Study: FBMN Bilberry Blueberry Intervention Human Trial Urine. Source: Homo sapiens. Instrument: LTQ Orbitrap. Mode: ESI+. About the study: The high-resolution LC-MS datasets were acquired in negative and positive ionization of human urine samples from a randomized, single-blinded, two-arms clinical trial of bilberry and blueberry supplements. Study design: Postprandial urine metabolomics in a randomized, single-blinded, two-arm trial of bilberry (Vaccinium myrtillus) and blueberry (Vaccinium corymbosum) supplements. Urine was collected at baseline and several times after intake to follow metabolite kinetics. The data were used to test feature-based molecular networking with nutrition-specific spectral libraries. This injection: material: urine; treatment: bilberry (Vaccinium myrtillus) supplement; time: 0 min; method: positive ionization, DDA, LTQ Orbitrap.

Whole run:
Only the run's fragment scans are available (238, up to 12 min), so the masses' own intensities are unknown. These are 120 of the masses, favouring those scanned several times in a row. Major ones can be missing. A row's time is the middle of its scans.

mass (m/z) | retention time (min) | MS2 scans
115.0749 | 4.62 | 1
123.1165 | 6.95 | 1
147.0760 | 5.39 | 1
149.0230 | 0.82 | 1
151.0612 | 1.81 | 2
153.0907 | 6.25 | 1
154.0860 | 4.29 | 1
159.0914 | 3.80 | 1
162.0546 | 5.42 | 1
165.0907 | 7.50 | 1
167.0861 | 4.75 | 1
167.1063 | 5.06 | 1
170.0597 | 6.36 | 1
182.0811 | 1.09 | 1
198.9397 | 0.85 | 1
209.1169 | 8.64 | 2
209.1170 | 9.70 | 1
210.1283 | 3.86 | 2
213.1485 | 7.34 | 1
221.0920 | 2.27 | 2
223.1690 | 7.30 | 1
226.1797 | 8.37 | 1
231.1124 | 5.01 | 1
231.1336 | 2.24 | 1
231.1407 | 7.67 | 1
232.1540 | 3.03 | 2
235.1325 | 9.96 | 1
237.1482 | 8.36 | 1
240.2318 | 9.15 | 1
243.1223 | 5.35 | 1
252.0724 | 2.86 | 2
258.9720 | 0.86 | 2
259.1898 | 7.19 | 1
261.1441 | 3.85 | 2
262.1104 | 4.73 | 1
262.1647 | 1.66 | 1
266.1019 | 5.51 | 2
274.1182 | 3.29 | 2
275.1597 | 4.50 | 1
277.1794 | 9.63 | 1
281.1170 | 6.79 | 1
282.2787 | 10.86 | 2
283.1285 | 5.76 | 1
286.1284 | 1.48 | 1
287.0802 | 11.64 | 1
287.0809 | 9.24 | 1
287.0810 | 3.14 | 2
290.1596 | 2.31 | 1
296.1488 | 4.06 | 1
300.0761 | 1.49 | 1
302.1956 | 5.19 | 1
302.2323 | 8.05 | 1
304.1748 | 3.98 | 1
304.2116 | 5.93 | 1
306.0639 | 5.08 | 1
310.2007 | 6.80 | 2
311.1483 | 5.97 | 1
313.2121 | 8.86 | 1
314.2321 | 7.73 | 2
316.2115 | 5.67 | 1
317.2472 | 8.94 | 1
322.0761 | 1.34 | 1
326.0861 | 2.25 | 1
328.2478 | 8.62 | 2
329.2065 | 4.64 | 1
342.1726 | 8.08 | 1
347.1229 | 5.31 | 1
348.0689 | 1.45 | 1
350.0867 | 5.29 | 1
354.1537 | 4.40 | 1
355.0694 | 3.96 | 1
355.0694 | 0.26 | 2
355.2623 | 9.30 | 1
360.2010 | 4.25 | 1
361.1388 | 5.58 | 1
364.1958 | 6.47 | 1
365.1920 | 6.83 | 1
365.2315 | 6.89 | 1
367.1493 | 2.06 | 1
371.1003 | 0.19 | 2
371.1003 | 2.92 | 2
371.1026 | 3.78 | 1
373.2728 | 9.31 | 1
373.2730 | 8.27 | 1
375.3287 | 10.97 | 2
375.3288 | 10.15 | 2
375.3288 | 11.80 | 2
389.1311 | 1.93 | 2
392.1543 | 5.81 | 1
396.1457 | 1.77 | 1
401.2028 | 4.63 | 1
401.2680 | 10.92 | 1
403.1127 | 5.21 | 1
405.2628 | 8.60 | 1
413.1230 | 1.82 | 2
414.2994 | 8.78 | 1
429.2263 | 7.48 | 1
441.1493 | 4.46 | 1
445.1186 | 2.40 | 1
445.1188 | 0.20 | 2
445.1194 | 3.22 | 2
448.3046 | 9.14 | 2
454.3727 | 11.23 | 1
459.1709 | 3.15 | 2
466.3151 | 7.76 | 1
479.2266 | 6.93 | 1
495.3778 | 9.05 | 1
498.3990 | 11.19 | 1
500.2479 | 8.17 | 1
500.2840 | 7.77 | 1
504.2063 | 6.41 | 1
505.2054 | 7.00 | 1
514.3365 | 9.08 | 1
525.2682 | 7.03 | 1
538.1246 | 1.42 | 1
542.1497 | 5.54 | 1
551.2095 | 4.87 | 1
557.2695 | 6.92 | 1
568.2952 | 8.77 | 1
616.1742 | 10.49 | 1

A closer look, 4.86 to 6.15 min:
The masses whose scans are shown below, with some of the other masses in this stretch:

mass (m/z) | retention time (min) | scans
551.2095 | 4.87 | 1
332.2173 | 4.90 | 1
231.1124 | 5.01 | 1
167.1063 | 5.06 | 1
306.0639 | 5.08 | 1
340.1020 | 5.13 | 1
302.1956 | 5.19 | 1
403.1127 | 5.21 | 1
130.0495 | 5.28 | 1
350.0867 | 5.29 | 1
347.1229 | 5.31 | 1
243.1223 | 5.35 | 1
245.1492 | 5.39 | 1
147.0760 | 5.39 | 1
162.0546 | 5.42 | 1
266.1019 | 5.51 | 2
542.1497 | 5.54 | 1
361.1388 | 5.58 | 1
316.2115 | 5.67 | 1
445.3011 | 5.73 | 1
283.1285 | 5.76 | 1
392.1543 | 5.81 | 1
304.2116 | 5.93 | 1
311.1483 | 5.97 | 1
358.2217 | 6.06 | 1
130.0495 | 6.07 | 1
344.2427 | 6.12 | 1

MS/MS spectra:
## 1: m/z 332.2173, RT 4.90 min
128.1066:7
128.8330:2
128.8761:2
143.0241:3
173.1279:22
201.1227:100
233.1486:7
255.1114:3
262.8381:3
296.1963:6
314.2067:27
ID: Likely formula C15H29N3O5 ([M+H]+, ion C15H30N3O5+).
Structure candidates for C15H29N3O5 [M+H]+, most likely first: Ser-Ile-Ile, CCC(C)C(NC(=O)C(NC(=O)C(N)CO)C(C)CC)C(=O)O 17%; Ser-Leu-Leu, CC(C)CC(NC(=O)C(CC(C)C)NC(=O)C(N)CO)C(=O)O 12%; Ser-Ile-Leu, CCC(C)C(NC(=O)C(N)CO)C(=O)NC(CC(C)C)C(=O)O 11%; Thr-Val-Leu, CC(C)CC(NC(=O)C(NC(=O)C(N)C(C)O)C(C)C)C(=O)O 8%; Ser-Leu-Ile, CCC(C)C(NC(=O)C(CC(C)C)NC(=O)C(N)CO)C(=O)O 7%; not listed 45%
Peaks: 314.2067: C15H28N3O4+ (H2O lost); 296.1963: C15H26N3O3+ (2 H2O lost); 233.1486: C10H21N2O4+ (C5H9NO lost); 201.1227: C9H17N2O3+; 173.1279: C8H17N2O2+; 128.1066: C7H14NO+

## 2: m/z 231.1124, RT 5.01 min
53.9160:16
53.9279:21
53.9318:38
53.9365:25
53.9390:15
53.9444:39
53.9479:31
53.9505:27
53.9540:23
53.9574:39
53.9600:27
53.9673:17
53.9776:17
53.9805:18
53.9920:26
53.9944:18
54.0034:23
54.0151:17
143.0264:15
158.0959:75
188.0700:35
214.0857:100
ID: Composition C13H15N2O2+; not identified further. Much of the strong signal is not assigned to this ion.

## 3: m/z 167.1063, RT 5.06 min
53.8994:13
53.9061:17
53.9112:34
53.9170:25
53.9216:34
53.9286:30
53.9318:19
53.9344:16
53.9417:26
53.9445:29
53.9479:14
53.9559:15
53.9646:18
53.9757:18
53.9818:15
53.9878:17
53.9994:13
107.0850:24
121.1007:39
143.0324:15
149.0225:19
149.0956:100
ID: Likely formula C10H14O2 ([M+H]+, ion C10H15O2+). Much of the strong signal is not assigned to this ion.

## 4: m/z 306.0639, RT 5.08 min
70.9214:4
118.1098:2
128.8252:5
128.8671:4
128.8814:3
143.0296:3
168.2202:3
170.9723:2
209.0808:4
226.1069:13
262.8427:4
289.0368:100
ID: Losses from the precursor: NH3 to 289.0368, SO3 to 226.1069. Candidate ion formulas, none certain: C11H16NO7S+ 0.48.

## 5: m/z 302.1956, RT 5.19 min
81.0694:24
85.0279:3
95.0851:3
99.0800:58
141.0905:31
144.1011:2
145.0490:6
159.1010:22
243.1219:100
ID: Composition C15H28NO5+; not identified further.
Peaks: 243.1219: C12H19O5+ (C3H9N lost); 159.1010: C8H15O3+; 145.0490: C6H9O4+; 141.0905: C8H13O2+; 99.0800: C6H11O+; 81.0694: C6H9+

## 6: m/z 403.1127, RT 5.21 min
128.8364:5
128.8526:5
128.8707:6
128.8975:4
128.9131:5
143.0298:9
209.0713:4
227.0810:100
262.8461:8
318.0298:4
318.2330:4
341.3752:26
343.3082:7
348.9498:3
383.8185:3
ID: Losses from the precursor: C6H8O6 to 227.0810. Candidate ion formulas, none certain: C19H19N2O8+ 0.10.

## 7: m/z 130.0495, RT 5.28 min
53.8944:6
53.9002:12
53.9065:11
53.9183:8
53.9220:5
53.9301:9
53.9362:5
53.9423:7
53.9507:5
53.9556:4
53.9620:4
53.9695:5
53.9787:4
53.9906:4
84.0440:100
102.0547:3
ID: Likely formula C5H7NO3 ([M+H]+, ion C5H8NO3+). Class: Carboxylic acids and derivatives.
Structure candidates for C5H7NO3 [M+H]+, most likely first: Pyroglutamic acid, O=C1CCC(C(=O)O)N1 11%; 4-hydroxy-2,3-dihydro-1H-pyrrole-2-carboxylic acid, O=C(O)C1CC(O)=CN1 11%; not listed 78%
Peaks: 84.0440: C4H6NO+ (CH2O2 lost)

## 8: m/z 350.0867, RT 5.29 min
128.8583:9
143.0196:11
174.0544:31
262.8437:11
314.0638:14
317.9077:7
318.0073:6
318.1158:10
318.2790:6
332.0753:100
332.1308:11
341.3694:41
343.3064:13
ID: Losses from the precursor: H2O to 332.0753, C6H8O6 to 174.0544.

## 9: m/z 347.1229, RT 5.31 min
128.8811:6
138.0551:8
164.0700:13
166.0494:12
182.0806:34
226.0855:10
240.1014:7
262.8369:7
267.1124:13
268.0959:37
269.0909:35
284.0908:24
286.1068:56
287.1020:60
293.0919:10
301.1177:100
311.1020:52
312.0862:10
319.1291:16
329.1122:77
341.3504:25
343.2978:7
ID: Likely formula C17H18N2O6 ([M+H]+, ion C17H19N2O6+).
Peaks: 329.1122: C17H17N2O5+ (H2O lost); 319.1291: C16H19N2O5+ (CO lost); 312.0862: C17H14NO5+ (H2O + NH3 lost); 311.1020: C17H15N2O4+ (2 H2O lost); 301.1177: C16H17N2O4+ (CH2O2 lost); 293.0919: C17H13N2O3+ (3 H2O lost); 287.1020: C15H15N2O4+ (C2H4O2 lost); 286.1068: C16H16NO4+ (CH3NO2 lost); 284.0908: C16H14NO4+ (CH5NO2 lost); 269.0909: C15H13N2O3+ (C2H6O3 lost); 268.0959: C16H14NO3+ (CH5NO3 lost); 267.1124: C16H15N2O2+ (CH4O4 lost); 240.1014: C15H14NO2+; 226.0855: C14H12NO2+; 182.0806: C9H12NO3+; 166.0494: C8H8NO3+; 164.0700: C9H10NO2+; 138.0551: C7H8NO2+

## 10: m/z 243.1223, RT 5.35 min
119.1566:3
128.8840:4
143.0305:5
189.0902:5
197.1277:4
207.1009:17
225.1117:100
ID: Likely formula C12H18O5 ([M+H]+, ion C12H19O5+).
Peaks: 225.1117: C12H17O4+ (H2O lost); 207.1009: C12H15O3+ (2 H2O lost); 189.0902: C12H13O2+ (3 H2O lost)

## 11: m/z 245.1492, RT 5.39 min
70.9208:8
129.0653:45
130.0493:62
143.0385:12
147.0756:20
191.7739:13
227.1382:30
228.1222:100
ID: Likely formula C11H20N2O4 ([M+H]+, ion C11H21N2O4+). Class: Carboxylic acids and derivatives.
Structure candidates for C11H20N2O4 [M+H]+, most likely first: isocaproylglutamine, CC(C)CCC(=O)NC(CCC(N)=O)C(=O)O 8%; hexanoylglutamine, CCCCCC(=O)NC(CCC(N)=O)C(=O)O 7%; not listed 85%
Peaks: 228.1222: C11H18NO4+ (NH3 lost); 227.1382: C11H19N2O3+ (H2O lost); 147.0756: C5H11N2O3+ (C6H10O lost); 130.0493: C5H8NO3+; 129.0653: C5H9N2O2+

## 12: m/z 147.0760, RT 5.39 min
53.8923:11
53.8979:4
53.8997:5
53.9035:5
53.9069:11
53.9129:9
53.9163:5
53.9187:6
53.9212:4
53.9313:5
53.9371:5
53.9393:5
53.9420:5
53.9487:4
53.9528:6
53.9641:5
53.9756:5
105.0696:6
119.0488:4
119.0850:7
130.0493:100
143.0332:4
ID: Tentatively Glutamine, NC(=O)CCC(N)C(=O)O or a related isomer (C5H10N2O3, [M+H]+).
Structure candidates for C5H10N2O3 [M+H]+, most likely first: Glutamine, NC(=O)CCC(N)C(=O)O 21%; not listed 79%
Peaks: 130.0493: C5H8NO3+ (NH3 lost)

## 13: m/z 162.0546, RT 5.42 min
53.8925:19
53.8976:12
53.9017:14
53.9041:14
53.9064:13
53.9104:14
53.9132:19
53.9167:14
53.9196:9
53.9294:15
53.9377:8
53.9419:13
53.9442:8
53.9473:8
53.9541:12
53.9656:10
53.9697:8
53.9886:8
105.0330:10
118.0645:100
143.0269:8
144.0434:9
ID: Likely formula C9H7NO2 ([M+H]+, ion C9H8NO2+). Much of the strong signal is not assigned to this ion.

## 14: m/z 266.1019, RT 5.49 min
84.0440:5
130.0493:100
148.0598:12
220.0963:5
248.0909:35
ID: [M+H]+ of C13H15NO5; best candidate, uncertain: N-Phenylacetylglutamic acid, O=C(O)CCC(NC(=O)Cc1ccccc1)C(=O)O. Class: Carboxylic acids and derivatives.
Structure candidates for C13H15NO5 [M+H]+, most likely first: N-Phenylacetylglutamic acid, O=C(O)CCC(NC(=O)Cc1ccccc1)C(=O)O 51%; not listed 49%
Peaks: 248.0909: C13H14NO4+ (H2O lost); 220.0963: C12H14NO3+ (CH2O2 lost); 148.0598: C5H10NO4+; 130.0493: C5H8NO3+; 84.0440: C4H6NO+

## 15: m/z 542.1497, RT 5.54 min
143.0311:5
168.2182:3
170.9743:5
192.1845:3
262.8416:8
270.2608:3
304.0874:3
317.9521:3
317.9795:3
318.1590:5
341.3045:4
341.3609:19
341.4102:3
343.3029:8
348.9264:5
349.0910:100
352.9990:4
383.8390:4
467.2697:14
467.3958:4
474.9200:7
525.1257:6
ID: Likely formula C23H24O14 ([M+NH4]+, ion C23H28NO14+).
Peaks: 349.0910: C17H17O8+

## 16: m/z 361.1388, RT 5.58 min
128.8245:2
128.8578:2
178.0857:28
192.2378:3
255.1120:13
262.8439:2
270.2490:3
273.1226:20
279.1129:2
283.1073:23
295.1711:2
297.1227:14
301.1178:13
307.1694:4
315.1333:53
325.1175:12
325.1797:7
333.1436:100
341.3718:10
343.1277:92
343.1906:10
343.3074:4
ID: Likely formula C18H20N2O6 ([M+H]+, ion C18H21N2O6+).
Peaks: 343.1277: C18H19N2O5+ (H2O lost); 333.1436: C17H21N2O5+ (CO lost); 325.1175: C18H17N2O4+ (2 H2O lost); 315.1333: C17H19N2O4+ (CH2O2 lost); 301.1178: C16H17N2O4+ (C2H4O2 lost); 297.1227: C17H17N2O3+ (CH2O2 + H2O lost); 283.1073: C16H15N2O3+ (C2H6O3 lost); 273.1226: C15H17N2O3+ (C3H4O3 lost); 255.1120: C15H15N2O2+; 178.0857: C10H12NO2+

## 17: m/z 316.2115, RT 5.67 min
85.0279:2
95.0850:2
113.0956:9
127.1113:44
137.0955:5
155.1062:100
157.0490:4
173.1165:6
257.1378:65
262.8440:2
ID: Composition C16H30NO5+; not identified further.
Peaks: 257.1378: C13H21O5+ (C3H9N lost); 173.1165: C9H17O3+; 155.1062: C9H15O2+; 137.0955: C9H13O+; 127.1113: C8H15O+; 113.0956: C7H13O+

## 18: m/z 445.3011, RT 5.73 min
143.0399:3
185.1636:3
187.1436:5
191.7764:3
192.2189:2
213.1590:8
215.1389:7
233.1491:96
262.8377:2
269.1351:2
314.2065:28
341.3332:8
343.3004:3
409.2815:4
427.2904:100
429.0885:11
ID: Ion formula probably C21H41N4O6+.
Peaks: 427.2904: C21H39N4O5+ (H2O lost); 314.2065: C15H28N3O4+; 233.1491: C10H21N2O4+; 215.1389: C10H19N2O3+; 213.1590: C11H21N2O2+; 187.1436: C9H19N2O2+

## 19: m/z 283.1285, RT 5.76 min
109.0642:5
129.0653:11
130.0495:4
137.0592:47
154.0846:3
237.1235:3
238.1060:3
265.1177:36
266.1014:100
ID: Likely formula C13H18N2O5 ([M+H]+, ion C13H19N2O5+). Class: Carboxylic acids and derivatives.
Peaks: 266.1014: C13H16NO5+ (NH3 lost); 265.1177: C13H17N2O4+ (H2O lost); 137.0592: C8H9O2+; 130.0495: C5H8NO3+; 129.0653: C5H9N2O2+; 109.0642: C7H9O+

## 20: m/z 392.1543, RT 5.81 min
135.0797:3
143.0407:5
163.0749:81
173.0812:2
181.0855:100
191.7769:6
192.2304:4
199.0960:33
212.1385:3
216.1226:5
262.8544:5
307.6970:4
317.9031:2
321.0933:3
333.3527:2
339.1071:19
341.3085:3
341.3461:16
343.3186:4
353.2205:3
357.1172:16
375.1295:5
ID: Likely formula C16H22O10 ([M+NH4]+, ion C16H26NO10+).
Peaks: 357.1172: C16H21O9+ (H2O + NH3 lost); 339.1071: C16H19O8+ (2 H2O + NH3 lost); 216.1226: C10H18NO4+; 199.0960: C10H15O4+; 181.0855: C10H13O3+; 163.0749: C10H11O2+

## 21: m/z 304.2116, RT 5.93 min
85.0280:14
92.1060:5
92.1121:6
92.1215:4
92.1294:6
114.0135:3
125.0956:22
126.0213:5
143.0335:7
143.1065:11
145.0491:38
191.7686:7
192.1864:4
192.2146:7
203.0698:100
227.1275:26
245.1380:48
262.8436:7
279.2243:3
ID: Ion formula probably C15H30NO5+.
Peaks: 245.1380: C12H21O5+ (C3H9N lost); 227.1275: C12H19O4+; 145.0491: C6H9O4+; 143.1065: C8H15O2+; 143.0335: C6H7O4+; 125.0956: C8H13O+; 85.0280: C4H5O2+

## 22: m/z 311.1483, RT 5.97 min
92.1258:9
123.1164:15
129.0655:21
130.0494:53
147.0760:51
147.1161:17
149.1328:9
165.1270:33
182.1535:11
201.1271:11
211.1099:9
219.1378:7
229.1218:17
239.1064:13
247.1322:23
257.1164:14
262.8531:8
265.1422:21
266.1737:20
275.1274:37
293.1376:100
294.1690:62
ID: Likely formula C16H22O6 ([M+H]+, ion C16H23O6+).
Peaks: 293.1376: C16H21O5+ (H2O lost); 275.1274: C16H19O4+ (2 H2O lost); 265.1422: C15H21O4+ (CH2O2 lost); 257.1164: C16H17O3+ (3 H2O lost); 247.1322: C15H19O3+ (CH2O2 + H2O lost); 239.1064: C16H15O2+; 229.1218: C15H17O2+; 219.1378: C14H19O2+ (C2H4O4 lost); 201.1271: C14H17O+; 165.1270: C11H17O+; 149.1328: C11H17+; 147.1161: C11H15+; 123.1164: C9H15+

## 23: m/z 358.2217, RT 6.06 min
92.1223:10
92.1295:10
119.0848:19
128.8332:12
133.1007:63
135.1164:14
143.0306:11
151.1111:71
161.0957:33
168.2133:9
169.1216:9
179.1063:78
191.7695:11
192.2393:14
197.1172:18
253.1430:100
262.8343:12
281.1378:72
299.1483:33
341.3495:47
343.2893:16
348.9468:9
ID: Composition C18H32NO6+; not identified further.
Peaks: 299.1483: C15H23O6+ (C3H9N lost); 281.1378: C15H21O5+; 253.1430: C14H21O4+; 197.1172: C11H17O3+; 179.1063: C11H15O2+; 169.1216: C10H17O2+; 161.0957: C11H13O+; 151.1111: C10H15O+; 135.1164: C10H15+; 133.1007: C10H13+; 119.0848: C9H11+

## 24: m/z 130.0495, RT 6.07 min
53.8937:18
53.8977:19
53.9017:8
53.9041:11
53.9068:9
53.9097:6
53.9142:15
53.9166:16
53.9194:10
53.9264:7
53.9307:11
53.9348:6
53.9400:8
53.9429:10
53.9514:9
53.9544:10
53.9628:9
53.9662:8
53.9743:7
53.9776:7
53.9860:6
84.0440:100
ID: Likely formula C5H7NO3 ([M+H]+, ion C5H8NO3+). Much of the strong signal is not assigned to this ion.

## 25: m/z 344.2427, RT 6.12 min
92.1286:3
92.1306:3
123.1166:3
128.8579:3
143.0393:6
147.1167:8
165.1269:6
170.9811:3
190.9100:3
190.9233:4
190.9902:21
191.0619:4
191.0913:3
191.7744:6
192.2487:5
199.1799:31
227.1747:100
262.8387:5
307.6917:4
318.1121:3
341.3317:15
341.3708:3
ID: Ion formula probably C18H34NO5+. This scan alone may not settle the call.

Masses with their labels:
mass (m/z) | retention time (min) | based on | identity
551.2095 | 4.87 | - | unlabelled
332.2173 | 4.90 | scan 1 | probably C15H29N3O5 [M+H]+
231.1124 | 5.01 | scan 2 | probably C13H15N2O2+ (the spectrum may be mixed)
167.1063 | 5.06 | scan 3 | probably C10H14O2 [M+H]+ (the spectrum may be mixed)
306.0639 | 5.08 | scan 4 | unlabelled
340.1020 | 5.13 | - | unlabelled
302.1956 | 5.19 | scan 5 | C15H28NO5+
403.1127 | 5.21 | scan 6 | unlabelled
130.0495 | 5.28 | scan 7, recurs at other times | probably C5H7NO3 [M+H]+ (perhaps background, or a peak's tail)
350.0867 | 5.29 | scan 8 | unlabelled
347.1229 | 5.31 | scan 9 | probably C17H18N2O6 [M+H]+
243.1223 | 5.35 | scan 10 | probably C12H18O5 [M+H]+
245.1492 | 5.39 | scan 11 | probably C11H20N2O4 [M+H]+
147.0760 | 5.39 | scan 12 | tentatively Glutamine or an isomer, C5H10N2O3 [M+H]+
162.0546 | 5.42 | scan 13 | probably C9H7NO2 [M+H]+ (the spectrum may be mixed)
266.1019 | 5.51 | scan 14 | tentatively N-Phenylacetylglutamic acid, C13H15NO5 [M+H]+
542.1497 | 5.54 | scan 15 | probably C23H24O14 [M+NH4]+
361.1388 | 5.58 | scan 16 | probably C18H20N2O6 [M+H]+
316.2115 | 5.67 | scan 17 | C16H30NO5+
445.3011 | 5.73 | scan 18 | tentatively C21H41N4O6+
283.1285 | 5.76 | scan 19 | probably C13H18N2O5 [M+H]+
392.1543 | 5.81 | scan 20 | probably C16H22O10 [M+NH4]+
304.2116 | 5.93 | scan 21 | tentatively C15H30NO5+
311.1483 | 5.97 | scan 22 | probably C16H22O6 [M+H]+
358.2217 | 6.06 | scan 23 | C18H32NO6+
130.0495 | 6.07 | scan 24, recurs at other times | probably C5H7NO3 [M+H]+ (the spectrum may be mixed) (perhaps background, or a peak's tail)
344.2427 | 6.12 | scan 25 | tentatively C18H34NO5+